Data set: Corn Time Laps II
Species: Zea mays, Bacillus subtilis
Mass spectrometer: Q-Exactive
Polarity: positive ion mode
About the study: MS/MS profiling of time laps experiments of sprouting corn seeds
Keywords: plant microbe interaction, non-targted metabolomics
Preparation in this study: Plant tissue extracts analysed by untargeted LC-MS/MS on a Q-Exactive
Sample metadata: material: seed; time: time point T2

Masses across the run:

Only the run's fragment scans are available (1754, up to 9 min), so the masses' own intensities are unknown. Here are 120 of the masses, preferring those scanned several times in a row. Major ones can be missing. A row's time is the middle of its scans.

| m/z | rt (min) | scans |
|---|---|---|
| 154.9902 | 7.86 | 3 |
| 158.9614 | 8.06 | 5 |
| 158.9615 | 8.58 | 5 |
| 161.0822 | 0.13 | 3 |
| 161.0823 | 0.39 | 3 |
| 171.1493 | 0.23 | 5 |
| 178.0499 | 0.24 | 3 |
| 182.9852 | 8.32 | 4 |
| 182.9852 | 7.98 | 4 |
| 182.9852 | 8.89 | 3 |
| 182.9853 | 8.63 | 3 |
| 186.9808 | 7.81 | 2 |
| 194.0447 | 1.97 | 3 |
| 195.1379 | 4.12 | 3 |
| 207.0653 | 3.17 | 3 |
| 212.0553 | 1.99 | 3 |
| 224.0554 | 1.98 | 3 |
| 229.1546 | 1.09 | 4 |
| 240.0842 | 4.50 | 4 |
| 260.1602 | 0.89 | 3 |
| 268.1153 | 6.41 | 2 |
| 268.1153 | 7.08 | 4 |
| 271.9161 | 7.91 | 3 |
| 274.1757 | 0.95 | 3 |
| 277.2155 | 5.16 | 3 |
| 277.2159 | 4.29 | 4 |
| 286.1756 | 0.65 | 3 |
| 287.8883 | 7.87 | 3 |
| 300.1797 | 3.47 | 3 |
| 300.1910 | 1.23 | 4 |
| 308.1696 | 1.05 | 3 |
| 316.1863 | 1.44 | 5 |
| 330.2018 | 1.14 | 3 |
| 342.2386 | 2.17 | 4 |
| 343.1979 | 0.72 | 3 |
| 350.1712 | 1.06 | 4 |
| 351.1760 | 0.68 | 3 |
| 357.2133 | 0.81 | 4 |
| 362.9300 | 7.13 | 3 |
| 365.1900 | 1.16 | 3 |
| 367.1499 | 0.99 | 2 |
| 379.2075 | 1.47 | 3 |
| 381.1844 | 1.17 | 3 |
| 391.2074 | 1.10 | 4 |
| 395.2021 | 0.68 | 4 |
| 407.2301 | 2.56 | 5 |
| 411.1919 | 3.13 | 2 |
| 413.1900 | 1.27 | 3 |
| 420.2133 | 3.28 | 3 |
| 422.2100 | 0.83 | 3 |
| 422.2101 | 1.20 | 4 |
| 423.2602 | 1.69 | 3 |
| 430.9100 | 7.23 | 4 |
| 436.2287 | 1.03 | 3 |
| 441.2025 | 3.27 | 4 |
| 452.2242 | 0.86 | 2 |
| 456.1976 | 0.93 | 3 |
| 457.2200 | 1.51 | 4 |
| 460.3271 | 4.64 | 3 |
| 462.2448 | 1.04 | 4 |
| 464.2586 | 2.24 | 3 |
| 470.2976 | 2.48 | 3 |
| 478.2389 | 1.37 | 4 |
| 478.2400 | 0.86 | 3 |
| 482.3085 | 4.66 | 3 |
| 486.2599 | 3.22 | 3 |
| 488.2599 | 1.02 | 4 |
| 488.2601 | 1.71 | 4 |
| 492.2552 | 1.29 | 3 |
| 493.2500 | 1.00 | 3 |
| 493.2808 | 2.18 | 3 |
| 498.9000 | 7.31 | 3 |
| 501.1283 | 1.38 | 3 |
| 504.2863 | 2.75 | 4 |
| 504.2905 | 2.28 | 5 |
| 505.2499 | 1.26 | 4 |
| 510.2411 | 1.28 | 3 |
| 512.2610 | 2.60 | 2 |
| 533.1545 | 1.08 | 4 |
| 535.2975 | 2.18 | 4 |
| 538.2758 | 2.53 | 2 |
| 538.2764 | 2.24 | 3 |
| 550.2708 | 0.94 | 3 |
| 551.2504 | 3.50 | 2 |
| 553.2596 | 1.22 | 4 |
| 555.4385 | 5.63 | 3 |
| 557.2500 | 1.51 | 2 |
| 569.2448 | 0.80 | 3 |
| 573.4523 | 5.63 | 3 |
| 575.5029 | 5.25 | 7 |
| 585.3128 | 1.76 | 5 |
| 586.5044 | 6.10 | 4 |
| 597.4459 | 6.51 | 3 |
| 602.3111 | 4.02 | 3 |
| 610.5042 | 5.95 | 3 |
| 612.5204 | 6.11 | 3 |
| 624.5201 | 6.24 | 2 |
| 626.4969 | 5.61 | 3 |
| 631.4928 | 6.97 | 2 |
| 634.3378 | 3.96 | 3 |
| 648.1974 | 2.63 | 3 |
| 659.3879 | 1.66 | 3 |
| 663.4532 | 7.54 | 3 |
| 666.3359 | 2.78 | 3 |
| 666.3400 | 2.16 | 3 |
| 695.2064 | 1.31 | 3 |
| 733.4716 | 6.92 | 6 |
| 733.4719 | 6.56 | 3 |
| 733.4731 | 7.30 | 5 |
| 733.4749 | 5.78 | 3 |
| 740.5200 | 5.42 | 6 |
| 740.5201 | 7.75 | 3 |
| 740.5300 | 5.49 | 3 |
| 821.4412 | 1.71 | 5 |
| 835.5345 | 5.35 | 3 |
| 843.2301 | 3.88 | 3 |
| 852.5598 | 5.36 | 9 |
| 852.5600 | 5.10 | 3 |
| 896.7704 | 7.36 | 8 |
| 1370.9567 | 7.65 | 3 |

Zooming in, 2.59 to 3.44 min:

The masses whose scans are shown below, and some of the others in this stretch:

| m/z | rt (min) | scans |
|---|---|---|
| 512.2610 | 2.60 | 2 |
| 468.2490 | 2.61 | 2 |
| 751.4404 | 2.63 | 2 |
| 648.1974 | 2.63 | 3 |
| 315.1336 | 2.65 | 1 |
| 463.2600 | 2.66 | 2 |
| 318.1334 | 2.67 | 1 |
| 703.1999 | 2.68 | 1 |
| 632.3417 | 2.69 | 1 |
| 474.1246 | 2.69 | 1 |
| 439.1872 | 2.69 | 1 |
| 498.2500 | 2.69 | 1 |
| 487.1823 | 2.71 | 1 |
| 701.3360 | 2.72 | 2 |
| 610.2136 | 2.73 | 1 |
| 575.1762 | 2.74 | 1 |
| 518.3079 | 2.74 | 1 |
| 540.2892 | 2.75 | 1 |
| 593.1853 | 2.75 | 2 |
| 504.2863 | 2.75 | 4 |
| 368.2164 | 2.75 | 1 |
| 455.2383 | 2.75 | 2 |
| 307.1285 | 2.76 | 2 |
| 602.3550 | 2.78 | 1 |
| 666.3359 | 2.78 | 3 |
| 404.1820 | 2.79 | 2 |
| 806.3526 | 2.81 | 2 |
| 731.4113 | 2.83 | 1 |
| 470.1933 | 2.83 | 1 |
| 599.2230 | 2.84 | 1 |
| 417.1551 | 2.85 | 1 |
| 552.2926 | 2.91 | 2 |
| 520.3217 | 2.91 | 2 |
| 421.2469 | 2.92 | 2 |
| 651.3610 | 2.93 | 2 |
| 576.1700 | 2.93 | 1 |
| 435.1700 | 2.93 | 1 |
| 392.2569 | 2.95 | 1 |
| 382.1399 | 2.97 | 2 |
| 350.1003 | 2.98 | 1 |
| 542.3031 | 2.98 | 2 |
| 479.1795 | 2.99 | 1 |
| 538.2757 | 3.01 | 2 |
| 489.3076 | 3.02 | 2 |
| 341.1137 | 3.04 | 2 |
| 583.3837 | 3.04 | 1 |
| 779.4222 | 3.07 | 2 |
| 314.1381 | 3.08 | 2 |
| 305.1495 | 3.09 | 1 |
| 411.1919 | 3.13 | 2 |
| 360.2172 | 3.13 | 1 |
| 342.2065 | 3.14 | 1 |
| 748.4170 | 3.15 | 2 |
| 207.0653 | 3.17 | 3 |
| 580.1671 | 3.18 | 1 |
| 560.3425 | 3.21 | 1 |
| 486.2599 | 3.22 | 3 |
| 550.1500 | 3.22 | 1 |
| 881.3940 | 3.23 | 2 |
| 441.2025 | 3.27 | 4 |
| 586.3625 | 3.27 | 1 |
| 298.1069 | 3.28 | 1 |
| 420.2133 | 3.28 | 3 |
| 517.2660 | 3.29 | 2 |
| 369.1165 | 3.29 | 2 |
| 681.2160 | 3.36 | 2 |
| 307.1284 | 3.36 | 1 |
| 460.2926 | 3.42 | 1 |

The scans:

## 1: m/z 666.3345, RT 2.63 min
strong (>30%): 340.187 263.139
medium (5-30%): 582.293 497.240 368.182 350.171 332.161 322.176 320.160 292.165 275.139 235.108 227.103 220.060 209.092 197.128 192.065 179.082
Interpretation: Tentative composition C31H48N5O11+. This scan alone may not settle the call.

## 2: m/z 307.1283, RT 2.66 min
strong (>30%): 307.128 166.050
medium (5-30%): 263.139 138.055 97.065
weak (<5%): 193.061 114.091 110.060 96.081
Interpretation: Formula candidates: C15H19N2O5+, score 0.80. Top candidate: [M+H]+ of C15H18N2O5. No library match.

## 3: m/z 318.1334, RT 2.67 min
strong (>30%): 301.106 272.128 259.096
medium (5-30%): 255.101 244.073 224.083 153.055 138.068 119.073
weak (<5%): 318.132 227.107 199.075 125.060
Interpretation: Peaks explained: 301.106 C17H17O5+, 272.128 C16H18NO3+, 259.096 C15H15O4+, 153.055 C8H9O3+. Ion formula C17H20NO5+; adduct and structure open.

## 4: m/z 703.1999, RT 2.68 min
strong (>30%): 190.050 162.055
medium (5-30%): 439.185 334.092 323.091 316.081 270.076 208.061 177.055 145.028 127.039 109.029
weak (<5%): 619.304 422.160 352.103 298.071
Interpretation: Formula candidates: C29H39N2O16S+, score 0.09. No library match.

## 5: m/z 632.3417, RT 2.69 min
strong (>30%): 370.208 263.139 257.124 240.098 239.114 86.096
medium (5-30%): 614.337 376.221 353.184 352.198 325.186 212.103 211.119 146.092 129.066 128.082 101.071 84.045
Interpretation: Fragment formulas: 370.208 C16H28N5O5+, 263.139 C14H19N2O3+, 86.096 C5H12N+. Ion C30H46N7O8+, likely [M+H]+ of C30H45N7O8; structure open.

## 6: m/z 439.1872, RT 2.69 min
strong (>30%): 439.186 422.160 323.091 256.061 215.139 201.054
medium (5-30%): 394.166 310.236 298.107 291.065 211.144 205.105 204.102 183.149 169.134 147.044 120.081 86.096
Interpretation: Precursor loses NH3 to 422.160. Formula candidates: C24H27N2O6+, score 0.65; C19H32N2NaO6S+, score 0.19. Assuming C24H27N2O6+: assigned ions: 422.160 C24H24NO6+, 323.091 C19H15O5+, 215.139 C10H19N2O3+, 201.054 C12H9O3+. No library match.

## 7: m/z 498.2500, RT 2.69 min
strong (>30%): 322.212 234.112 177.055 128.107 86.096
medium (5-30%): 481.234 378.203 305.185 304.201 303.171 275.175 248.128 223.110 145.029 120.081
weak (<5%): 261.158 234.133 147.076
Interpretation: Low-mass fragments fit 120.081 C8H10N+, 86.096 C5H12N+. No formula scored well. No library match.

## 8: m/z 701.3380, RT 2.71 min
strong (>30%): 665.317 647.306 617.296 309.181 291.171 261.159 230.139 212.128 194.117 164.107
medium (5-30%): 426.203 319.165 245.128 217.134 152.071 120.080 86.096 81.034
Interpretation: Precursor loses 2 H2O to 665.317, 3 H2O to 647.306. Low-mass fragments fit 120.080 C8H10N+, 86.096 C5H12N+. No formula scored well. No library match.

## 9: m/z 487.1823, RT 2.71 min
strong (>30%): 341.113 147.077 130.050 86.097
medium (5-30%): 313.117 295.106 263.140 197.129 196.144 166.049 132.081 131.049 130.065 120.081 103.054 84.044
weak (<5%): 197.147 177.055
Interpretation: Fragments: 341.113 C18H17N2O5+, 166.049 C8H8NO3+, 147.077 C5H11N2O3+, 130.065 C9H8N+, 130.050 C5H8NO3+, 86.097 C5H12N+. Ion C23H27N4O8+, likely [M+H]+ of C23H26N4O8; structure open.
Chance of each structure for C23H26N4O8 [M+H]+: 0.06 NC(=O)CCC(NC(=O)C(Cc1ccccc1)N=CC=C1C=C(C(=O)O)NC(C(=O)O)C1)C(=O)O (in silico); 0.05 NC(=O)CCC(NC(=O)C1=CC(=CC=NC(Cc2ccccc2)C(=O)O)CC(C(=O)O)N1)C(=O)O (in silico); 0.89 other

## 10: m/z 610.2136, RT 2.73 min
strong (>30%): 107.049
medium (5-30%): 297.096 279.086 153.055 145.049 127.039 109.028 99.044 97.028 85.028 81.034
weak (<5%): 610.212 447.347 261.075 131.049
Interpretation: Tentative composition C28H36NO14+.

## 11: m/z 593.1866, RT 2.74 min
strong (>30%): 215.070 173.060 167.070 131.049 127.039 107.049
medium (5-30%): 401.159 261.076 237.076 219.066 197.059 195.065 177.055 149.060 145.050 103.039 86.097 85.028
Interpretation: Fragments: 215.070 C13H11O3+, 173.060 C11H9O2+, 131.049 C9H7O+, 107.049 C7H7O+. Ion C28H33O14+, likely [M+H]+ of C28H32O14; structure open.

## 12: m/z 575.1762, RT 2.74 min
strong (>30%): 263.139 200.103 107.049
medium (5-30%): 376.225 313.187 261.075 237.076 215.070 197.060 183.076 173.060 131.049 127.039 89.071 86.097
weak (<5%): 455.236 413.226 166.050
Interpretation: Ion formula C28H31O13+; adduct and structure open. This ion alone may not settle the call. Some main peaks are unassigned, so the spectrum may be mixed.

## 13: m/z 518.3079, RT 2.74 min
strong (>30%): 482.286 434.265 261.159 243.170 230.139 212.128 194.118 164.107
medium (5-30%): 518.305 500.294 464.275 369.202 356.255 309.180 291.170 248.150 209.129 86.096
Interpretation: Precursor loses 2 H2O to 482.286, 3 H2O to 464.275. Low-mass fragments fit 86.096 C5H12N+. No formula scored well. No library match.

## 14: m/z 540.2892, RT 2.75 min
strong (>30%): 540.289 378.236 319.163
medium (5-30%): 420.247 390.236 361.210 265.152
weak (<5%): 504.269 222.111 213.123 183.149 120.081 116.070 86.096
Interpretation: Precursor loses C6H10O5 to 378.236. Fragment formulas: 361.210 C18H30N2NaO4+, 319.163 C15H24N2NaO4+, 265.152 C12H22N2NaO3+. Tentative composition C24H43N3NaO9+.

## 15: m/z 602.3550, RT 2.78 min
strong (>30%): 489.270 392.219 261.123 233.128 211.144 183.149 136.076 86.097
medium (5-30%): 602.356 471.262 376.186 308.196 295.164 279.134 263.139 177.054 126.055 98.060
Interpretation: Assigned ions: 489.270 C25H37N4O6+, 183.149 C10H19N2O+. Ion C31H48N5O7+, likely [M+H]+ of C31H47N5O7; structure open.

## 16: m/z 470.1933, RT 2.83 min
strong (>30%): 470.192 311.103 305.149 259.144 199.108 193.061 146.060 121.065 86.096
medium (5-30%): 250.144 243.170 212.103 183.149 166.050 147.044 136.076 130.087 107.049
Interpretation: Low-mass fragments fit 86.096 C5H12N+. Formula candidates: C24H28N3O7+, score 0.22. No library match.

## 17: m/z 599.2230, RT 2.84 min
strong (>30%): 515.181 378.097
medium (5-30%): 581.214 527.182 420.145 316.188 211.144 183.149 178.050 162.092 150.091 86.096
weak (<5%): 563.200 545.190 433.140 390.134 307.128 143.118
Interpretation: Precursor loses H2O to 581.214. Low-mass fragments fit 86.096 C5H12N+. Formula candidates: C30H35N2O11+, score 0.26. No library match.

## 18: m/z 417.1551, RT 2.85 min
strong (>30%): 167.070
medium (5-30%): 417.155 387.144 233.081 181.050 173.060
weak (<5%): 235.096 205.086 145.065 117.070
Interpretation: Fragments: 387.144 C21H23O7+, 233.081 C13H13O4+, 205.086 C12H13O3+, 181.050 C9H9O4+, 173.060 C11H9O2+, 167.070 C9H11O3+. Ion formula C22H25O8+; adduct and structure open.
Chance of each structure for C22H26O9 [M+H-H2O]+: 0.34 Ciwujiatone, COc1cc(C(=O)C2COC(c3cc(OC)c(O)c(OC)c3)C2CO)cc(OC)c1O; 0.66 other

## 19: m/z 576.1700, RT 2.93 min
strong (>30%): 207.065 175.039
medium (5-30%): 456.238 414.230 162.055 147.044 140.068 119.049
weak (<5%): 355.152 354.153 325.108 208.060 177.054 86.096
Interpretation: Assigned product ions: 207.065 C11H11O4+, 175.039 C10H7O3+. Ion formula C27H30NO13+; adduct and structure open.

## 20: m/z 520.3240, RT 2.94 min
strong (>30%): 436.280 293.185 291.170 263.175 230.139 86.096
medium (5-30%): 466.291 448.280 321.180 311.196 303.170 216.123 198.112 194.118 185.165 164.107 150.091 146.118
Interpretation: Ion formula C24H46N3O9+; adduct and structure open. This ion alone may not settle the call.

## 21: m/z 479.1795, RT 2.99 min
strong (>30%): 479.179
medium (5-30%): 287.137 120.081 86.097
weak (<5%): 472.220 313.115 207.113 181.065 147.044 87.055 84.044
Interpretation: Tentative composition C24H28N2NaO7+. This ion alone may not settle the call.

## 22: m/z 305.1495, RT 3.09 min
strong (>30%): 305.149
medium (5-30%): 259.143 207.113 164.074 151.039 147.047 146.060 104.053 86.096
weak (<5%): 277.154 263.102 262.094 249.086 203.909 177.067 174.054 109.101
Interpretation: Precursor loses C3H6 to 263.102, CH2O2 to 259.143, C4H8 to 249.086. Assigned product ions: 263.102 C13H15N2O4+, 259.143 C15H19N2O2+, 207.113 C11H15N2O2+, 151.039 C8H7O3+, 146.060 C9H8NO+, 86.096 C5H12N+. Tentative composition C16H21N2O4+.

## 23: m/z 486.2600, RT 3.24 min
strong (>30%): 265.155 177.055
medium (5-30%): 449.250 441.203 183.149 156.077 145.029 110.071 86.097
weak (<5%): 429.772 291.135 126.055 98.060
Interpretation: Precursor loses C2H7N to 441.203. Low-mass fragments fit 86.097 C5H12N+. No formula scored well. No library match.

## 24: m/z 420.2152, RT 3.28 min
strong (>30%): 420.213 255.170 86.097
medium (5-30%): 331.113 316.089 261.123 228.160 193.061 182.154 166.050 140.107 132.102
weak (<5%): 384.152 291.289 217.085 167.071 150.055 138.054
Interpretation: Ion C21H35KNO5+, likely [M+K]+ of C21H35NO5; structure open. This ion alone may not settle the call.

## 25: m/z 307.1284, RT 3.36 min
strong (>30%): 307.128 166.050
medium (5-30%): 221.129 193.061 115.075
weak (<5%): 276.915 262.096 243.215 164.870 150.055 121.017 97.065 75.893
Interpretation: Tentative composition C15H19N2O5+. This ion alone may not settle the call.

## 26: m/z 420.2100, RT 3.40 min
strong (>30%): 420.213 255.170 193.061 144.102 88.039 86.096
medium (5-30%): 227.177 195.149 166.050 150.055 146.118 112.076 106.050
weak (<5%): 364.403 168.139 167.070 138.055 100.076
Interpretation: Fragments: 255.170 C13H23N2O3+, 86.096 C5H12N+. Ion C21H30N3O6+, likely [M+H]+ of C21H29N3O6; structure open.

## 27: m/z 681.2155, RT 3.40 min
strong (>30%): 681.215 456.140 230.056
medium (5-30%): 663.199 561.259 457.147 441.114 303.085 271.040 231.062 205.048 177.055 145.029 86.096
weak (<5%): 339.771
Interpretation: Ion C33H38NaO14+, likely [M+Na]+ of C33H38O14; structure open. This scan alone may not settle the call.

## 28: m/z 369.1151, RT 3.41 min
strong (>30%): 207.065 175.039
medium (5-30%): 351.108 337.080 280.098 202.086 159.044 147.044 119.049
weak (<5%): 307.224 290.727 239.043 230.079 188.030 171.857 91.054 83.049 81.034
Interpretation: Tentative composition C17H21O9+. This scan alone may not settle the call.
Chance of each structure for C17H22O10 [M+H-H2O]+: 0.08 COc1cc(C=CC(=O)OCC2OC(O)C(O)C(O)C2O)cc(OC)c1O; 0.08 Sinapoylhexoside, COc1cc(C=CC(=O)OC2OC(CO)C(O)C(O)C2O)cc(OC)c1O; 0.03 COc1cc(C=CC(=O)OCC(O)C(O)C(O)C(O)C=O)cc(OC)c1O; 0.81 other

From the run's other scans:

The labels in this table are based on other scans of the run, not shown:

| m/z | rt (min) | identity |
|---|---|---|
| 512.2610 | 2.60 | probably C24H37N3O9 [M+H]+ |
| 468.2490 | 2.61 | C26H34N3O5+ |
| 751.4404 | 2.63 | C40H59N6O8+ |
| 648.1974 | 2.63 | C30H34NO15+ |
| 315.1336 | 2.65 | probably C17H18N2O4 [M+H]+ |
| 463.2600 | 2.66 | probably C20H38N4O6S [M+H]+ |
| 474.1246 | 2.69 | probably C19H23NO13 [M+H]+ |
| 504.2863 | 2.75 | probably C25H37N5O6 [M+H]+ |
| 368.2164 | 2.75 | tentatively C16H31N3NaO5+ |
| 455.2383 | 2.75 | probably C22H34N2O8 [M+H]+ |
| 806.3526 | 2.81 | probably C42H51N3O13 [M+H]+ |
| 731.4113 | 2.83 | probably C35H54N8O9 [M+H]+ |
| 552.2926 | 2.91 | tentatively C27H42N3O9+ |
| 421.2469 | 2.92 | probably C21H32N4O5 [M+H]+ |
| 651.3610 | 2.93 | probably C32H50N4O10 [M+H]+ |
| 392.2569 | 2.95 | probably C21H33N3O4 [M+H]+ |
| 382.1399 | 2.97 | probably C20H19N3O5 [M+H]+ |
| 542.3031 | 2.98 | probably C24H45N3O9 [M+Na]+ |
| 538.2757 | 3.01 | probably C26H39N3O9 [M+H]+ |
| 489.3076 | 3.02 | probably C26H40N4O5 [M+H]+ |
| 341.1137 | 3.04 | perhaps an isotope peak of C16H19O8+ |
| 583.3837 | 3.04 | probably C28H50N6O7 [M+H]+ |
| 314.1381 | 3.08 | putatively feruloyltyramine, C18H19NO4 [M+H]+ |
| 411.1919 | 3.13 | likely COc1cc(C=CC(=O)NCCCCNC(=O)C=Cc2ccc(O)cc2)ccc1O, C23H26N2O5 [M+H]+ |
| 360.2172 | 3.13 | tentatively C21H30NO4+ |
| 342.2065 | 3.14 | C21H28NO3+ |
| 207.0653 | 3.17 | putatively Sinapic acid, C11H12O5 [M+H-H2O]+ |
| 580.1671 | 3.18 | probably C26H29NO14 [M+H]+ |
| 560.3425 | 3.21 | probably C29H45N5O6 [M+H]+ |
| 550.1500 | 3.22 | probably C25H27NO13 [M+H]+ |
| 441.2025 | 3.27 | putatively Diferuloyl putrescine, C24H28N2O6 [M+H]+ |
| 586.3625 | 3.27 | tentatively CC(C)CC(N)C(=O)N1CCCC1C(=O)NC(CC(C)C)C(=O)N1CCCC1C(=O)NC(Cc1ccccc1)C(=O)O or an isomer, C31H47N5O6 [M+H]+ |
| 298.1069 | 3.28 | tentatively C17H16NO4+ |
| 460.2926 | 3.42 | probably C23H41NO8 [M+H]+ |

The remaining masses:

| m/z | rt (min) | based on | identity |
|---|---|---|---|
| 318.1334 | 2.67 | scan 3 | C17H20NO5+ |
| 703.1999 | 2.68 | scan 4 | unassigned |
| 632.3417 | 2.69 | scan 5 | probably C30H45N7O8 [M+H]+ |
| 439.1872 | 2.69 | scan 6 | unassigned |
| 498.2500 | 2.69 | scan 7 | unassigned |
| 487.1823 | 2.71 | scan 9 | probably C23H26N4O8 [M+H]+ |
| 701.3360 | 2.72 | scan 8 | unassigned |
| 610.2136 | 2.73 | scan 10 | tentatively C28H36NO14+ |
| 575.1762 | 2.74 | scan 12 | probably C28H31O13+ (the spectrum may be mixed) |
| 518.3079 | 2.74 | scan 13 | unassigned |
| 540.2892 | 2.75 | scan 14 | tentatively C24H43N3NaO9+ |
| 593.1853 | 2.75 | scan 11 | probably C28H32O14 [M+H]+ |
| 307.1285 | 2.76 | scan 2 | unassigned |
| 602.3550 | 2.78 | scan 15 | probably C31H47N5O7 [M+H]+ |
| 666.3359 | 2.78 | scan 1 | tentatively C31H48N5O11+ |
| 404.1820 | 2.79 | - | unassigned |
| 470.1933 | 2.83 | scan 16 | unassigned |
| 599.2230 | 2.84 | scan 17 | unassigned |
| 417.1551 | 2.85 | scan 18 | C22H25O8+ |
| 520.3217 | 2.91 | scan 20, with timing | probably [M+H]+ of the molecule that gives 542.3031 (C24H45N3O9) |
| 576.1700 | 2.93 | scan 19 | C27H30NO13+ |
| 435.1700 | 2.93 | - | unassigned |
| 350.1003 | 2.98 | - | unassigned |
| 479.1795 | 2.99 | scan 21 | tentatively C24H28N2NaO7+ |
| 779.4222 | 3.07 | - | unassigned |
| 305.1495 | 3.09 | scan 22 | tentatively C16H21N2O4+ |
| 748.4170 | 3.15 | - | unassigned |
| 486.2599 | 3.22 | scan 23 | unassigned |
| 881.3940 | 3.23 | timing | probably [2M+H]+ of the molecule that gives 441.2025 (putatively Diferuloyl putrescine) |
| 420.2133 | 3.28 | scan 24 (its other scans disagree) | probably C21H35NO5 [M+K]+ |
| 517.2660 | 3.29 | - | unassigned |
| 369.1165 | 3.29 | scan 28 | tentatively C17H21O9+ |
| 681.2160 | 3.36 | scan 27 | probably C33H38O14 [M+Na]+ |
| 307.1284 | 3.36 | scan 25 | tentatively C15H19N2O5+ |

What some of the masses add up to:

- At 2.98 min, 2 masses probably come from one molecule, C24H45N3O9: 542.3031 [M+Na]+ and 520.3217 [M+H]+.
- At 3.27 min, 2 masses probably come from one molecule, putatively Diferuloyl putrescine (C24H28N2O6): 441.2025 [M+H]+ and 881.3940 [2M+H]+.